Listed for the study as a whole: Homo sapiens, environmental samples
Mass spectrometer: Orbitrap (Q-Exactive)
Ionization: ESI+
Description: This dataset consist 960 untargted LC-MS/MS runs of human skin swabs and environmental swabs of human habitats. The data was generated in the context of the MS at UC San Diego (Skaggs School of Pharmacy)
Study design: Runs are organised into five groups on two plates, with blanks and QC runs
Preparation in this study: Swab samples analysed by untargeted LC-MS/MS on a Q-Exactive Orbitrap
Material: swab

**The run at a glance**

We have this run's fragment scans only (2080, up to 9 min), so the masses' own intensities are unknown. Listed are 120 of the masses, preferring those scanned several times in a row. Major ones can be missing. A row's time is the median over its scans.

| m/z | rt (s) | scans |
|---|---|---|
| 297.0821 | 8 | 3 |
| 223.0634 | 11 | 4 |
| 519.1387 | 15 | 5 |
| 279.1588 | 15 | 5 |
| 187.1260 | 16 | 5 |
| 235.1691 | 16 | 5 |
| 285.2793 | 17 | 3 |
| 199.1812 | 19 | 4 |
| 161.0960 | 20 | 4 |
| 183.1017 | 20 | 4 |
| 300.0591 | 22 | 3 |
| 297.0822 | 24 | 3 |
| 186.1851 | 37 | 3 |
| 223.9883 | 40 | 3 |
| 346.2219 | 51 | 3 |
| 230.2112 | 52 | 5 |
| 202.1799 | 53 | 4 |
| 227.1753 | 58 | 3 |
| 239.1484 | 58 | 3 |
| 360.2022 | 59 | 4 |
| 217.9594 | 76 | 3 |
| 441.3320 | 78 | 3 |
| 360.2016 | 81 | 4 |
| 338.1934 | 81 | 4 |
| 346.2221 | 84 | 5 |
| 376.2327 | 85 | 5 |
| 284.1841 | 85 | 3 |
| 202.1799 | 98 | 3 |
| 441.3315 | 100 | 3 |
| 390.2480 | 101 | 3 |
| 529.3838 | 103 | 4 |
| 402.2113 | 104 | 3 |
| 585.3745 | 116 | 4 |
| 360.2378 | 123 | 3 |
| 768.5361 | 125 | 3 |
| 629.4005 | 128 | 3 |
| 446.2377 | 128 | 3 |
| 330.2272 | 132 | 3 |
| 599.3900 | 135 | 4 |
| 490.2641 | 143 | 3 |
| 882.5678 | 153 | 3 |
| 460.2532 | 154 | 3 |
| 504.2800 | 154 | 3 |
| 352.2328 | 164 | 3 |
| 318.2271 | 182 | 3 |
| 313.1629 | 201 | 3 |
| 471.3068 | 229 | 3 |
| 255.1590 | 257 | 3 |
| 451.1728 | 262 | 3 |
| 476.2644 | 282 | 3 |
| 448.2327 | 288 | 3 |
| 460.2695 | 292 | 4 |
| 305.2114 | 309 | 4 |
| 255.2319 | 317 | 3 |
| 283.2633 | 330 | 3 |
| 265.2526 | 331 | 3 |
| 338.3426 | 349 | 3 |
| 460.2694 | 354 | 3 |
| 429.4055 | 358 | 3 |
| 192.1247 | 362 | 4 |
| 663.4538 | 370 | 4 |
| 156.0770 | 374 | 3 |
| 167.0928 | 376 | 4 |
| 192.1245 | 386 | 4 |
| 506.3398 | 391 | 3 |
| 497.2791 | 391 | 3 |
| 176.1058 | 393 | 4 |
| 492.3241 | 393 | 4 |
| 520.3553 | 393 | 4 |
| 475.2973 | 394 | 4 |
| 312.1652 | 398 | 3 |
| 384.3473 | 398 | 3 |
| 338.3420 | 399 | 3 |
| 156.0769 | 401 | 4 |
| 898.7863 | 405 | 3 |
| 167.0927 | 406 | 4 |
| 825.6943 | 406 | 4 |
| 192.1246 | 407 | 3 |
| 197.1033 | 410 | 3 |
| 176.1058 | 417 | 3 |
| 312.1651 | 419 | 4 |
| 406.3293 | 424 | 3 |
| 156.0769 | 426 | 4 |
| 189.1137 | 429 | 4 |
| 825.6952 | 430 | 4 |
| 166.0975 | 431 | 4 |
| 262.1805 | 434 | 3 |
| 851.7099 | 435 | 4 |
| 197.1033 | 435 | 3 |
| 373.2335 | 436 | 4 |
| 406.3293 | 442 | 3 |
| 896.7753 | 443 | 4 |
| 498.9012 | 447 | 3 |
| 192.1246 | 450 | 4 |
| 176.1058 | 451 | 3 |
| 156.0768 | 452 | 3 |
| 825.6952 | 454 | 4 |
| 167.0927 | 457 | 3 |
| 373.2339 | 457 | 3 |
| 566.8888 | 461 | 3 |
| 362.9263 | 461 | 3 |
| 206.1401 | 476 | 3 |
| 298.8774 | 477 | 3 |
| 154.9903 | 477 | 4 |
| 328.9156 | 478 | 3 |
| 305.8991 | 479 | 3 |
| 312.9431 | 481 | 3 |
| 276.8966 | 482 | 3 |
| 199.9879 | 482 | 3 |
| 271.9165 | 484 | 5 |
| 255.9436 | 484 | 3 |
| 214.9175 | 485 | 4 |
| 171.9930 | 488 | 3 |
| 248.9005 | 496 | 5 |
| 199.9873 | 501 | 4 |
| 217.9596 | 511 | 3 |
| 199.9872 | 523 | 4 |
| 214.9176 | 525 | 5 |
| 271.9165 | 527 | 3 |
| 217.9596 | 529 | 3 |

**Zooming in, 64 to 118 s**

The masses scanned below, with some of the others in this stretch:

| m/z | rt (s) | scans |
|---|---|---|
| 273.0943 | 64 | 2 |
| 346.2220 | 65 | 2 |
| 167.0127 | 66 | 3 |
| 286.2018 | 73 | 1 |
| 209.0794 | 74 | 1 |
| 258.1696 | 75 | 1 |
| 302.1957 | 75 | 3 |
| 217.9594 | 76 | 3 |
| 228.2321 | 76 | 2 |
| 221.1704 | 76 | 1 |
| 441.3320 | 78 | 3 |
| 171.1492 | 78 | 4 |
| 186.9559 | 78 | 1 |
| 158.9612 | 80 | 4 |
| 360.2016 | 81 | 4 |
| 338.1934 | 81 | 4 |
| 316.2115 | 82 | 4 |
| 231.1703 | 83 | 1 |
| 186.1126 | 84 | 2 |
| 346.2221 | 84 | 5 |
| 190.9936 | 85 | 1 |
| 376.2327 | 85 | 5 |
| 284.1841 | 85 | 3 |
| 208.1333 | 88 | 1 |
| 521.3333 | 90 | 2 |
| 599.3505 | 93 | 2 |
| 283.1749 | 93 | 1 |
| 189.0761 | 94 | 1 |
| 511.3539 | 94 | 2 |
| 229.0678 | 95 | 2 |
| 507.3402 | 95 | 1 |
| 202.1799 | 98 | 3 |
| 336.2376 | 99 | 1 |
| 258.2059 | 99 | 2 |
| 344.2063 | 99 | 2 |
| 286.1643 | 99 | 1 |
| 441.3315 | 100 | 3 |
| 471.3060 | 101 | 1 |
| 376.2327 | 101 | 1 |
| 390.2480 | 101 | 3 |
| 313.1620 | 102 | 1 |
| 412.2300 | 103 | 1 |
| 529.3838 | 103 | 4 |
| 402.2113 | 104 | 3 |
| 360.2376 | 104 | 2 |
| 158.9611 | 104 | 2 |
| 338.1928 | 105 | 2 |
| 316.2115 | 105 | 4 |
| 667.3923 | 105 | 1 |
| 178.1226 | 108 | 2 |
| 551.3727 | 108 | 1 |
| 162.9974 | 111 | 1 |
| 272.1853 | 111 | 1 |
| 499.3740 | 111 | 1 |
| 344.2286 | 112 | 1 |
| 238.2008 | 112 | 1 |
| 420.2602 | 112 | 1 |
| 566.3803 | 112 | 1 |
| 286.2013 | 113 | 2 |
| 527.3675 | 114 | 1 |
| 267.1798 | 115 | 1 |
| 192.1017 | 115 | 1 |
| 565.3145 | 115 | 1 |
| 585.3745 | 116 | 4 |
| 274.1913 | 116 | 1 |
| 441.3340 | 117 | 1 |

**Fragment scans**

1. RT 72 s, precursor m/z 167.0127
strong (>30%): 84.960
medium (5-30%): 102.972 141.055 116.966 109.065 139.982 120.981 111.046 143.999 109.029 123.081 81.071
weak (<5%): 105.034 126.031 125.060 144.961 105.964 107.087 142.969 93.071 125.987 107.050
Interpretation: Reads as inorganic or metal-containing ion. Confidence 0.80.

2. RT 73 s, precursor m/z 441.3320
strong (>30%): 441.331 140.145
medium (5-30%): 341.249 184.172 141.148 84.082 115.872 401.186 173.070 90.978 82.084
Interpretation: Ion formula probably C24H45N2O5+. A better scan would help confirm this.

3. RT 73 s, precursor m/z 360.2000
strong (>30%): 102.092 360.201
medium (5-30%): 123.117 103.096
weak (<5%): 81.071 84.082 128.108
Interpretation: Low-mass fragments fit 102.092 C5H12NO+. Ranked ion formulas (unconfirmed): C17H30NO7+ 0.12.

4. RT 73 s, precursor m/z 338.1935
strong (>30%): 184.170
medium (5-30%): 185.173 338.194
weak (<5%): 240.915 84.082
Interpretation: Tentatively COC(=O)CCC(=O)OCCN1C(C)(C)CC(O)CC1(C)C or a related isomer (C16H29NO5, [M+Na]+). This ion alone may not settle the call. Confidence 0.50.
Fragment ions:
- 184.170 C11H22NO+
- 338.194 C16H29NNaO5+ precursor

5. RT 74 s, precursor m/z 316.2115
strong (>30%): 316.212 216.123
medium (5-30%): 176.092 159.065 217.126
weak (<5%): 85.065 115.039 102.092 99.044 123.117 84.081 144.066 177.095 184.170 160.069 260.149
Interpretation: [M+H]+ of C16H29NO5; best candidate, uncertain: COC(=O)CCC(=O)OCCN1C(C)(C)CC(O)CC1(C)C. Confidence 0.66.
Fragment ions:
- 85.065 C5H9O+
- 99.044 C5H7O2+
- 102.092 C5H12NO+
- 115.039 C5H7O3+
- 159.065 C7H11O4+
- 176.092 C7H14NO4+
- 216.123 C10H18NO4+
- 316.212 C16H30NO5+ precursor
Candidates for C16H29NO5 [M+H]+, with the chance of each:
- COC(=O)CCC(=O)OCCN1C(C)(C)CC(O)CC1(C)C, p=66%
- C=C(CC(=O)OC)OOCCN1C(C)(C)CC(O)CC1(C)C, p=6%
- COC(=O)CCC(=O)OCCN1C(C)(C)CCC(O)C1(C)C, p=3%
- none of these, p=25%

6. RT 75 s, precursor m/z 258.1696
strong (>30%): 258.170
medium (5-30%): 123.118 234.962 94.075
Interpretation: The ion is C13H24NO4+. A better scan would help confirm this.

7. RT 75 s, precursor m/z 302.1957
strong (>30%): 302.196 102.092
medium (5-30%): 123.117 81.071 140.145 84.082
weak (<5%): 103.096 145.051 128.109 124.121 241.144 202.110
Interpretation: [M+H]+ of C15H27NO5; best candidate, uncertain: CC1(C)CC(OC(=O)CCC(=O)O)CC(C)(C)N1CCO. A better scan would help confirm this. Confidence 0.66.
Fragment ions:
- 102.092 C5H12NO+
- 302.196 C15H28NO5+ precursor
Candidates for C15H27NO5 [M+H]+, with the chance of each:
- CC1(C)CC(OC(=O)CCC(=O)O)CC(C)(C)N1CCO, p=66%
- none of these, p=34%

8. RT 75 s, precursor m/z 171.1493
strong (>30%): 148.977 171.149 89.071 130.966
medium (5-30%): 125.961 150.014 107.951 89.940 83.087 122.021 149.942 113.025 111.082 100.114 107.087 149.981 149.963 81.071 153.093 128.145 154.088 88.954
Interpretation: Ion formula probably C9H19N2O+. Some main peaks are unassigned, so the spectrum may be mixed.

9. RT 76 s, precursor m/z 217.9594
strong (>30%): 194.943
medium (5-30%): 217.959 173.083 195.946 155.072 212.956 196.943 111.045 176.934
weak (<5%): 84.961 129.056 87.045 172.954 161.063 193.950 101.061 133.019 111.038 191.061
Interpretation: Reads as inorganic or metal-containing ion. Confidence 0.80.

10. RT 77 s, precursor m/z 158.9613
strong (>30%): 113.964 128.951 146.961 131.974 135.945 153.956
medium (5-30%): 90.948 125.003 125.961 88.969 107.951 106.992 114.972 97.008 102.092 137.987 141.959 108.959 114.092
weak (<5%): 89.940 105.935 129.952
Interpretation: Reads as salt cluster ion. Confidence 0.80.

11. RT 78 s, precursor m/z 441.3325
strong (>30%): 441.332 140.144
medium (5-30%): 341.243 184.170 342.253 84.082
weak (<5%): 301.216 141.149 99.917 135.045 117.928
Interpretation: Likely formula C24H44N2O5 ([M+H]+, ion C24H45N2O5+). Confidence 0.92. Likely class: Piperidines. A better scan would help confirm this.
Fragment ions:
- 84.082 C5H10N+
- 140.144 C9H18N+
- 184.170 C11H22NO+
- 341.243 C18H33N2O4+
- 441.332 C24H45N2O5+ precursor
Candidates for C24H44N2O5 [M+H]+, with the chance of each:
- CC1(C)CC(OC(=O)CCC(=O)OC2CC(C)(C)N(CCO)C(C)(C)C2)CC(C)(C)N1 (in silico), p=11%
- none of these, p=89%

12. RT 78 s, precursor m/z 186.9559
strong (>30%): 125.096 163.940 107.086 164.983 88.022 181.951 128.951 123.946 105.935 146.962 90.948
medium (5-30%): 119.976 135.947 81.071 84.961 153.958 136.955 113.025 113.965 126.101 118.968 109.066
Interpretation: Reads as inorganic or metal-containing ion. Confidence 0.80.

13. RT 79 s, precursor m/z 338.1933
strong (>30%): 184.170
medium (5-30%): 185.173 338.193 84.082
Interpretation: Tentatively COC(=O)CCC(=O)OCCN1C(C)(C)CC(O)CC1(C)C or a related isomer (C16H29NO5, [M+Na]+). This ion alone may not settle the call. Confidence 0.50.
Fragment ions:
- 184.170 C11H22NO+
- 338.193 C16H29NNaO5+ precursor

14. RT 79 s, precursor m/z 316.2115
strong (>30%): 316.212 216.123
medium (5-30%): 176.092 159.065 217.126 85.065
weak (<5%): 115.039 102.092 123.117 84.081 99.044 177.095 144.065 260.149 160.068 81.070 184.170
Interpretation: [M+H]+ of C16H29NO5; best candidate, uncertain: COC(=O)CCC(=O)OCCN1C(C)(C)CC(O)CC1(C)C. Confidence 0.66.
Fragment ions:
- 84.081 C5H10N+
- 85.065 C5H9O+
- 99.044 C5H7O2+
- 102.092 C5H12NO+
- 115.039 C5H7O3+
- 159.065 C7H11O4+
- 176.092 C7H14NO4+
- 216.123 C10H18NO4+
- 316.212 C16H30NO5+ precursor
Candidates for C16H29NO5 [M+H]+, with the chance of each:
- COC(=O)CCC(=O)OCCN1C(C)(C)CC(O)CC1(C)C, p=66%
- C=C(CC(=O)OC)OOCCN1C(C)(C)CC(O)CC1(C)C, p=6%
- COC(=O)CCC(=O)OCCN1C(C)(C)CCC(O)C1(C)C, p=3%
- none of these, p=25%

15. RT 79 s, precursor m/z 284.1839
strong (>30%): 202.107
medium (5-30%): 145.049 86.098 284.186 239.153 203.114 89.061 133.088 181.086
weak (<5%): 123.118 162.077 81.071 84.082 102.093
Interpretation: Ion formula probably C13H27NNaO4+. This ion alone may not settle the call.

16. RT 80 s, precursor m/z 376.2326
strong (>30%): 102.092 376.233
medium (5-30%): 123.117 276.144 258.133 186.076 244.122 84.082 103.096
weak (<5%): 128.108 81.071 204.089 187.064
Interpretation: Ranked ion formulas (unconfirmed): C18H34NO7+ 0.75. Assuming C18H34NO7+: fragments: 276.144 C12H22NO6+, 258.133 C12H20NO5+, 186.076 C8H12NO4+.

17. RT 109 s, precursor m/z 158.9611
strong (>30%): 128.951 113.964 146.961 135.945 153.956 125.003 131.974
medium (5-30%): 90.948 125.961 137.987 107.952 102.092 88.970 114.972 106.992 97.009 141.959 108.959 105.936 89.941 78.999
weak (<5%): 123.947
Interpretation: Reads as inorganic or metal-containing ion. Confidence 0.80.

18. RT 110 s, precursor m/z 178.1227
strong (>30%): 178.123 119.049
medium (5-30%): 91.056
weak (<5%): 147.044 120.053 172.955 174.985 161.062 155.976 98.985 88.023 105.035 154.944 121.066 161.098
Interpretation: The ion is C11H16NO+. Confidence 1.00.
Fragment ions:
- 119.049 C8H7O+
- 178.123 C11H16NO+ precursor

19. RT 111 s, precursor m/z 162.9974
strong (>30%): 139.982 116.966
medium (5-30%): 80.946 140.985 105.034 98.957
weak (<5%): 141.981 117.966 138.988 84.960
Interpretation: Reads as inorganic or metal-containing ion. Confidence 0.80.

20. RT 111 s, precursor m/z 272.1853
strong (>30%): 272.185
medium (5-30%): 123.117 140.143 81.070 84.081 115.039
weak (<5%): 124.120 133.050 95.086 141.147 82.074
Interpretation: Tentatively COC(=O)CCC(=O)OC1CC(C)(C)NC(C)(C)C1 or a related isomer (C14H25NO4, [M+H]+). Confidence 0.51.
Fragment ions:
- 81.070 C6H9+
- 84.081 C5H10N+
- 95.086 C7H11+
- 115.039 C5H7O3+
- 133.050 C5H9O4+
- 140.143 C9H18N+
- 272.185 C14H26NO4+ precursor
Candidates for C14H25NO4 [M+H]+, with the chance of each:
- COC(=O)CCC(=O)OC1CC(C)(C)NC(C)(C)C1, p=28%
- CC1(C)CC(OC(=O)CCCC(=O)O)CC(C)(C)N1, p=28%
- none of these, p=44%

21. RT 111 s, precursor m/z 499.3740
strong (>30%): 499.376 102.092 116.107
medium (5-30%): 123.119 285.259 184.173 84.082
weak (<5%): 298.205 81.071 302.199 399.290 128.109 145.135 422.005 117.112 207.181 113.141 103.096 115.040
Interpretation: Low-mass fragments fit 116.107 C6H14NO+, 102.092 C5H12NO+.

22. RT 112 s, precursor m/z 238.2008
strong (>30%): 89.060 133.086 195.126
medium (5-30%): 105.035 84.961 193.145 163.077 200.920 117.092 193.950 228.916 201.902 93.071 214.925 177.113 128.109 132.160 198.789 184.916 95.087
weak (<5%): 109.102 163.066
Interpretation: Likely formula C11H24O4 ([M+NH4]+, ion C11H28NO4+). Some main peaks are unassigned, so the spectrum may be mixed.

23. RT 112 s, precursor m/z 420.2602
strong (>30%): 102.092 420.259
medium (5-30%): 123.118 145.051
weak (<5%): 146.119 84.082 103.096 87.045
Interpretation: Low-mass fragments fit 145.051 C7H5N4+, 102.092 C5H12NO+. Ranked ion formulas (unconfirmed): C20H38NO8+ 0.12.

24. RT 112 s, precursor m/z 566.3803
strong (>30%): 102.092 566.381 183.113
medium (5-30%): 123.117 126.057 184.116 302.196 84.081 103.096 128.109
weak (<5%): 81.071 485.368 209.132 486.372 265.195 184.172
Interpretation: Low-mass fragments fit 102.092 C5H12NO+, 84.081 C5H10N+.

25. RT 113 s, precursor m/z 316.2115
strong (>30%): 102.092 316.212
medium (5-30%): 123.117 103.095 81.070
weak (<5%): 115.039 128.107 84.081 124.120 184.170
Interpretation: Likely formula C16H29NO5 ([M+H]+, ion C16H30NO5+). Confidence 0.92. Likely class: Fatty Acyls.
Fragment ions:
- 81.070 C6H9+
- 102.092 C5H12NO+
- 115.039 C5H7O3+
- 316.212 C16H30NO5+ precursor
Candidates for C16H29NO5 [M+H]+, with the chance of each:
- COC(=O)CCC(=O)OCCN1C(C)(C)CC(O)CC1(C)C, p=11%
- CC1(C)CC(OC(=O)CCCC(=O)O)CC(C)(C)N1CCO (in silico), p=3%
- COC(=O)CCC(=O)OC1CC(C)(C)N(CCO)C(C)(C)C1 (in silico), p=3%
- none of these, p=83%

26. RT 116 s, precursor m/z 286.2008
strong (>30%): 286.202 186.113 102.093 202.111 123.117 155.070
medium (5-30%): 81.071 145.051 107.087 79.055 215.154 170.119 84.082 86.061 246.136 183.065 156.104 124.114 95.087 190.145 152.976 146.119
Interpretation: Ion formula probably C15H28NO4+.

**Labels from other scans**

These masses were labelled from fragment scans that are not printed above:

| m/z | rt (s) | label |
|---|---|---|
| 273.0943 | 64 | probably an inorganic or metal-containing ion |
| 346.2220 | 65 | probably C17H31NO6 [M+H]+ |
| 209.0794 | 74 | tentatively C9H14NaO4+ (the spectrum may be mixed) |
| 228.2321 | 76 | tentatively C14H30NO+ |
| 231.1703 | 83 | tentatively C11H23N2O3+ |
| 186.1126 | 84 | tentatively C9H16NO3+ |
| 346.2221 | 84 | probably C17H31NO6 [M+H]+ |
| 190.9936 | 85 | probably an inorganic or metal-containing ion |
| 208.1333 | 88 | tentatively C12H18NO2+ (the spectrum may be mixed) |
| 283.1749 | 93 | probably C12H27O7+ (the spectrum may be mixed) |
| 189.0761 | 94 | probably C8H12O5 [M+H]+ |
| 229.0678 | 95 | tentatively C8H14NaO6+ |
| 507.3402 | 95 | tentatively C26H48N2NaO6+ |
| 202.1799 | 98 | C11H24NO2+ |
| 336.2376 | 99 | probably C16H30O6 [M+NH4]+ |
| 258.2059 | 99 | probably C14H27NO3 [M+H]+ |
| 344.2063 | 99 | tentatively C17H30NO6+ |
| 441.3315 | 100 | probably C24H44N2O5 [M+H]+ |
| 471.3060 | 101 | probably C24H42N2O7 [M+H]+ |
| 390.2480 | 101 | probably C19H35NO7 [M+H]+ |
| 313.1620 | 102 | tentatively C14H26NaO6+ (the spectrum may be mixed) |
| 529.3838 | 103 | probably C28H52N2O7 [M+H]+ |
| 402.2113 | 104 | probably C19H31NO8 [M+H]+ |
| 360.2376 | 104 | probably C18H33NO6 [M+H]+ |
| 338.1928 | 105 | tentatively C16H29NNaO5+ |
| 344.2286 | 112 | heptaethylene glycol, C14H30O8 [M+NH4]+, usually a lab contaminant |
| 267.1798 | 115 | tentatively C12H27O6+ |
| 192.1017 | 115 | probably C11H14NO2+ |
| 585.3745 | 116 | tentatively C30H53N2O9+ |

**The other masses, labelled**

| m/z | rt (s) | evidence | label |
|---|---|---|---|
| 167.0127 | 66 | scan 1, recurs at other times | probably an inorganic or metal-containing ion (perhaps background, or a peak's tail) |
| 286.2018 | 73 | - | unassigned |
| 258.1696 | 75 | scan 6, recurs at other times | probably C13H24NO4+ (perhaps background, or a peak's tail) |
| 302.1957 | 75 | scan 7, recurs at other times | tentatively CC1(C)CC(OC(=O)CCC(=O)O)CC(C)(C)N1CCO, C15H27NO5 [M+H]+, usually a lab contaminant (perhaps background, or a peak's tail) |
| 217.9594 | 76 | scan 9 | probably an inorganic or metal-containing ion |
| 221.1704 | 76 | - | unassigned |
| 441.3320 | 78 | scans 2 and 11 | probably C24H44N2O5 [M+H]+ |
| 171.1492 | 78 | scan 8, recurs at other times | tentatively C9H19N2O+ (the spectrum may be mixed) (perhaps background, or a peak's tail) |
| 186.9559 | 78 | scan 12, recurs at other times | probably an inorganic or metal-containing ion (perhaps background, or a peak's tail) |
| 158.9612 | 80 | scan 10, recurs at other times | probably a salt cluster ion (perhaps background, or a peak's tail) |
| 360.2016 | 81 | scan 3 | unassigned |
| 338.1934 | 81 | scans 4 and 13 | tentatively COC(=O)CCC(=O)OCCN1C(C)(C)CC(O)CC1(C)C or an isomer, C16H29NO5 [M+Na]+, usually a lab contaminant |
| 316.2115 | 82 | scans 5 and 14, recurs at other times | tentatively COC(=O)CCC(=O)OCCN1C(C)(C)CC(O)CC1(C)C, C16H29NO5 [M+H]+, usually a lab contaminant (perhaps background, or a peak's tail) |
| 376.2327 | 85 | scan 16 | unassigned |
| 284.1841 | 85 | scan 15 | tentatively C13H27NNaO4+ |
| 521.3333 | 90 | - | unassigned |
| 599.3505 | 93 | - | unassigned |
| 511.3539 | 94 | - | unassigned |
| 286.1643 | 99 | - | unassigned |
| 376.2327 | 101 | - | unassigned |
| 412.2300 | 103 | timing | probably [M+Na]+ of the molecule that gives 390.2480 (C19H35NO7) |
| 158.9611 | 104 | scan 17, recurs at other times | probably an inorganic or metal-containing ion (perhaps background, or a peak's tail) |
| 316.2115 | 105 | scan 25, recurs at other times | probably C16H29NO5 [M+H]+ (perhaps background, or a peak's tail) |
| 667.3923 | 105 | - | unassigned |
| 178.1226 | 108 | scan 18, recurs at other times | C11H16NO+ (perhaps background, or a peak's tail) |
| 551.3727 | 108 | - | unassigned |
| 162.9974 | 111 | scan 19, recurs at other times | probably an inorganic or metal-containing ion (perhaps background, or a peak's tail) |
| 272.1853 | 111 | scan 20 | tentatively COC(=O)CCC(=O)OC1CC(C)(C)NC(C)(C)C1 or an isomer, C14H25NO4 [M+H]+, usually a lab contaminant |
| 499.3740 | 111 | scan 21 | unassigned |
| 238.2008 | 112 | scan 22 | probably C11H24O4 [M+NH4]+ (the spectrum may be mixed) |
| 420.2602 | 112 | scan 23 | unassigned |
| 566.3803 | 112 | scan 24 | unassigned |
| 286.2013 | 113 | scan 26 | tentatively C15H28NO4+ |
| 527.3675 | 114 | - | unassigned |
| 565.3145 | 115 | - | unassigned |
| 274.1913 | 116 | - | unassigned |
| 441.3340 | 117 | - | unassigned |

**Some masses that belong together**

- At 101 s, 2 masses probably come from one molecule, C19H35NO7: 390.2480 [M+H]+ and 412.2300 [M+Na]+.